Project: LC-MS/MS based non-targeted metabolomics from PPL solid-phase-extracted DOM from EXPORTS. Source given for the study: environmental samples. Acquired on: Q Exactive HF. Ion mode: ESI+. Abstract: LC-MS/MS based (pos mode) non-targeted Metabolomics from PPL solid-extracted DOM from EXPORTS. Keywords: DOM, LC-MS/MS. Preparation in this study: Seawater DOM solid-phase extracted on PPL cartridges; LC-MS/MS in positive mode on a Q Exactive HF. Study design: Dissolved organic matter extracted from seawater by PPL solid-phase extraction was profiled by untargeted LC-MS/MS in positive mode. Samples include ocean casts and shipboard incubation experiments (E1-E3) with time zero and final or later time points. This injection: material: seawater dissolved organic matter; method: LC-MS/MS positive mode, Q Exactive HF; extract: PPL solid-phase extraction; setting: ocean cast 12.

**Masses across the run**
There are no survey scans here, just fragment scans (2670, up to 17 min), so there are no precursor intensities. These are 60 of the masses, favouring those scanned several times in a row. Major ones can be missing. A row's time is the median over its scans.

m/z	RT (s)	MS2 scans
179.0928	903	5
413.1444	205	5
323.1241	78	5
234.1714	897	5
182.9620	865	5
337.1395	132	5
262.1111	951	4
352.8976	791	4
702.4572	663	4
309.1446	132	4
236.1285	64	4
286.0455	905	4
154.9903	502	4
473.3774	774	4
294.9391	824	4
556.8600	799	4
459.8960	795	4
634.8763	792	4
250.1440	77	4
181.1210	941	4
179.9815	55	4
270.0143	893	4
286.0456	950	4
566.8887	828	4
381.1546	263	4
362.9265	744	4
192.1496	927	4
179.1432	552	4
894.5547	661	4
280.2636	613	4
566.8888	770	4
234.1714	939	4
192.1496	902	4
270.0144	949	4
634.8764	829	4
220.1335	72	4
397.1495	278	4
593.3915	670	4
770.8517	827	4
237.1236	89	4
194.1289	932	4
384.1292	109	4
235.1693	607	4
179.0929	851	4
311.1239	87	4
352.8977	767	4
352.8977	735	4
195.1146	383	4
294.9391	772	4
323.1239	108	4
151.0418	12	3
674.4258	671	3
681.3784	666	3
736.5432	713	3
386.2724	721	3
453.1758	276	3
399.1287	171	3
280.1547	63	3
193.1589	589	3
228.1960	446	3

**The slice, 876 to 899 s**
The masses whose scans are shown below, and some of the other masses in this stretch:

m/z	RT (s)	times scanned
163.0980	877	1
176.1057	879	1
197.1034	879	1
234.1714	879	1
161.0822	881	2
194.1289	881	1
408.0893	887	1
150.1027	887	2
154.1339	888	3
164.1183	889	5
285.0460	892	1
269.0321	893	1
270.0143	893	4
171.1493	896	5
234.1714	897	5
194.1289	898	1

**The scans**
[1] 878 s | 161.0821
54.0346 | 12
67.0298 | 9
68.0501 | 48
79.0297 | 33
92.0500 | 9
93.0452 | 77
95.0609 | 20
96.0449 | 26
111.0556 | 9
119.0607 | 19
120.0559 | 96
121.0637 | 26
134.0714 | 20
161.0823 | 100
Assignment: Ion formula C8H9N4+; adduct and structure open. Confidence 1.00.
Peak formulas, by exact mass:
- m/z 161.0823 C8H9N4+ precursor
- m/z 134.0714 C7H8N3+ loss of HCN
- m/z 121.0637 C6H7N3+•
- m/z 120.0559 C6H6N3+ loss of C2H3N
- m/z 119.0607 C7H7N2+ loss of CH2N2
- m/z 95.0609 C5H7N2+ loss of C3H2N2
- m/z 93.0452 C5H5N2+ loss of C3H4N2
- m/z 92.0500 C6H6N+ loss of C2H3N3
- m/z 79.0297 C4H3N2+ loss of C4H6N2
- m/z 68.0501 C4H6N+ loss of C4H3N3
- m/z 67.0298 C3H3N2+ loss of C5H6N2
- m/z 54.0346 C3H4N+ loss of C5H5N3

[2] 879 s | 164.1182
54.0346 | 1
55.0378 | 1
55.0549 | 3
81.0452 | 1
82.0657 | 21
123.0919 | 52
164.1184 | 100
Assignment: Ion formula C9H14N3+; adduct and structure open. Confidence 1.00.
Peak formulas, by exact mass:
- m/z 164.1184 C9H14N3+ precursor
- m/z 123.0919 C7H11N2+ loss of C2H3N
- m/z 82.0657 C5H8N+ loss of C4H6N2
- m/z 55.0549 C4H7+ loss of C5H7N3

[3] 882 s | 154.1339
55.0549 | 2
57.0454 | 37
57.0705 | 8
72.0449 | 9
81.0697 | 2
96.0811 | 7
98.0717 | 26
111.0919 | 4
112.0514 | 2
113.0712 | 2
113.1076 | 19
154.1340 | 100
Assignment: Ion formula C8H16N3+; adduct and structure open. Confidence 1.00.
Peak formulas, by exact mass:
- m/z 154.1340 C8H16N3+ precursor
- m/z 113.1076 C6H13N2+ loss of C2H3N
- m/z 111.0919 C6H11N2+ loss of C2H5N
- m/z 98.0717 C4H8N3+ loss of C4H8
- m/z 96.0811 C6H10N+ loss of C2H6N2
- m/z 81.0697 C6H9+ loss of C2H7N3
- m/z 57.0705 C4H9+ loss of C4H7N3
- m/z 57.0454 C2H5N2+ loss of C6H11N
- m/z 55.0549 C4H7+ loss of C4H9N3

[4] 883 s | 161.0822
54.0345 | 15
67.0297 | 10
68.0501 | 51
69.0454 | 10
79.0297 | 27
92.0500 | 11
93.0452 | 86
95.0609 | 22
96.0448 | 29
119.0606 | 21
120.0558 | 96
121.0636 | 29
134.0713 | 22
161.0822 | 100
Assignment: Ion formula C8H9N4+; adduct and structure open. Confidence 1.00.
Peak formulas, by exact mass:
- m/z 161.0822 C8H9N4+ precursor
- m/z 134.0713 C7H8N3+ loss of HCN
- m/z 121.0636 C6H7N3+•
- m/z 120.0558 C6H6N3+ loss of C2H3N
- m/z 119.0606 C7H7N2+ loss of CH2N2
- m/z 95.0609 C5H7N2+ loss of C3H2N2
- m/z 93.0452 C5H5N2+ loss of C3H4N2
- m/z 92.0500 C6H6N+ loss of C2H3N3
- m/z 79.0297 C4H3N2+ loss of C4H6N2
- m/z 69.0454 C3H5N2+ loss of C5H4N2
- m/z 68.0501 C4H6N+ loss of C4H3N3
- m/z 67.0297 C3H3N2+ loss of C5H6N2
- m/z 54.0345 C3H4N+ loss of C5H5N3

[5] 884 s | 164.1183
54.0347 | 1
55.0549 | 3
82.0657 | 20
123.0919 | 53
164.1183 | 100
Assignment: Ion formula C9H14N3+; adduct and structure open. Confidence 1.00.
Peak formulas, by exact mass:
- m/z 164.1183 C9H14N3+ precursor
- m/z 123.0919 C7H11N2+ loss of C2H3N
- m/z 82.0657 C5H8N+ loss of C4H6N2
- m/z 55.0549 C4H7+ loss of C5H7N3

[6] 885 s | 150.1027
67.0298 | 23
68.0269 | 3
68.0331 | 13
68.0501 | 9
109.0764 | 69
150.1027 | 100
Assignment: Ion formula C8H12N3+; adduct and structure open. Confidence 1.00.
Peak formulas, by exact mass:
- m/z 150.1027 C8H12N3+ precursor
- m/z 109.0764 C6H9N2+ loss of C2H3N
- m/z 68.0501 C4H6N+ loss of C4H6N2
- m/z 67.0298 C3H3N2+ loss of C5H9N

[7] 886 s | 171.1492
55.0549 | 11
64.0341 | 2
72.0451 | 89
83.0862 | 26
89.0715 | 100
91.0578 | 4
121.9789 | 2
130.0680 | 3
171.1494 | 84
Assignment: C9H19N2O+; most likely C9H18N2O as [M+H]+. No structure assigned. Confidence 0.90.
Peak formulas, by exact mass:
- m/z 171.1494 C9H19N2O+ precursor
- m/z 89.0715 C3H9N2O+ loss of C6H10
- m/z 83.0862 C6H11+ loss of C3H8N2O
- m/z 72.0451 C3H6NO+ loss of C6H13N
- m/z 55.0549 C4H7+ loss of C5H12N2O
Candidates for C9H18N2O [M+H]+, with the chance of each:
- 3-Cyclohexyl-1,1-dimethylurea, CN(C)C(=O)NC1CCCCC1 (14%)
- not listed (86%)

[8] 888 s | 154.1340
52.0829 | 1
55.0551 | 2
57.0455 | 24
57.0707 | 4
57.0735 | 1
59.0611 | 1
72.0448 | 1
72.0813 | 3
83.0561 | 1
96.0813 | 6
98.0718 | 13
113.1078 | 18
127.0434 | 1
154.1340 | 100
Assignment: Ion formula C8H16N3+; adduct and structure open. Confidence 1.00.
Peak formulas, by exact mass:
- m/z 154.1340 C8H16N3+ precursor
- m/z 113.1078 C6H13N2+ loss of C2H3N
- m/z 98.0718 C4H8N3+ loss of C4H8
- m/z 96.0813 C6H10N+ loss of C2H6N2
- m/z 72.0813 C4H10N+ loss of C4H6N2
- m/z 59.0611 C2H7N2+ loss of C6H9N
- m/z 57.0707 C4H9+ loss of C4H7N3
- m/z 57.0455 C2H5N2+ loss of C6H11N
- m/z 55.0551 C4H7+ loss of C4H9N3

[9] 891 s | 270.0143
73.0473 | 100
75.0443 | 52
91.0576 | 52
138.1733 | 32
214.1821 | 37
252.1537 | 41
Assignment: Reads as siloxane background ion. Confidence 0.95.

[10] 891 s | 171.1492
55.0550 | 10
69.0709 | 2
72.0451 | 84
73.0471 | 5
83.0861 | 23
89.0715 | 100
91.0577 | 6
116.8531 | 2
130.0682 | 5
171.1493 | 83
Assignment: C9H19N2O+; most likely C9H18N2O as [M+H]+. No structure assigned. Confidence 0.90.
Peak formulas, by exact mass:
- m/z 171.1493 C9H19N2O+ precursor
- m/z 89.0715 C3H9N2O+ loss of C6H10
- m/z 83.0861 C6H11+ loss of C3H8N2O
- m/z 72.0451 C3H6NO+ loss of C6H13N
- m/z 55.0550 C4H7+ loss of C5H12N2O
Candidates for C9H18N2O [M+H]+, with the chance of each:
- 3-Cyclohexyl-1,1-dimethylurea, CN(C)C(=O)NC1CCCCC1 (14%)
- not listed (86%)

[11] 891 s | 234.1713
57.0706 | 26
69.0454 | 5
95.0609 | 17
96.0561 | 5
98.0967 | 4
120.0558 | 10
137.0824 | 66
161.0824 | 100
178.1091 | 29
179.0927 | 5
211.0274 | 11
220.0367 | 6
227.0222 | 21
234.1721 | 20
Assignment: C12H20N5+; most likely C12H19N5 as [M+H]+. No structure assigned. Confidence 0.75.
Peak formulas, by exact mass:
- m/z 234.1721 C12H20N5+ precursor
- m/z 178.1091 C8H12N5+ loss of C4H8
- m/z 161.0824 C8H9N4+ loss of C4H11N
- m/z 137.0824 C6H9N4+ loss of C6H11N
- m/z 120.0558 C6H6N3+ loss of C6H14N2
- m/z 96.0561 C4H6N3+ loss of C8H14N2
- m/z 95.0609 C5H7N2+ loss of C7H13N3
- m/z 69.0454 C3H5N2+ loss of C9H15N3
- m/z 57.0706 C4H9+ loss of C8H11N5

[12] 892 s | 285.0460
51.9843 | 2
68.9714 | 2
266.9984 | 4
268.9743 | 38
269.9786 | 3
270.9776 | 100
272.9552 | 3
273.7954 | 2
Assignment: Reads as inorganic or metal-containing ion. Confidence 0.80.

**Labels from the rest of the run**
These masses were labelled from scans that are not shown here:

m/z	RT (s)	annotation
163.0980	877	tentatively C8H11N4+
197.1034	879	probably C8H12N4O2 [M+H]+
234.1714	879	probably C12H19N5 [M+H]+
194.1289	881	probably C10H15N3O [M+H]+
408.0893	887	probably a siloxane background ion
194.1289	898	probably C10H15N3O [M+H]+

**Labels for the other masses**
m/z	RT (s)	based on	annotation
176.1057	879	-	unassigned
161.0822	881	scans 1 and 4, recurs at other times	C8H9N4+ (perhaps background, or a peak's tail)
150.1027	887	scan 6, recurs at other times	C8H12N3+ (perhaps background, or a peak's tail)
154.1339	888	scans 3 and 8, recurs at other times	C8H16N3+ (perhaps background, or a peak's tail)
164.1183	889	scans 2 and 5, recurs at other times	C9H14N3+ (perhaps background, or a peak's tail)
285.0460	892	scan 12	probably an inorganic or metal-containing ion
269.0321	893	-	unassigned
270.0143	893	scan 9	probably a siloxane background ion
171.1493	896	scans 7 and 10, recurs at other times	probably C9H18N2O [M+H]+ (perhaps background, or a peak's tail)
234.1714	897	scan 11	probably C12H19N5 [M+H]+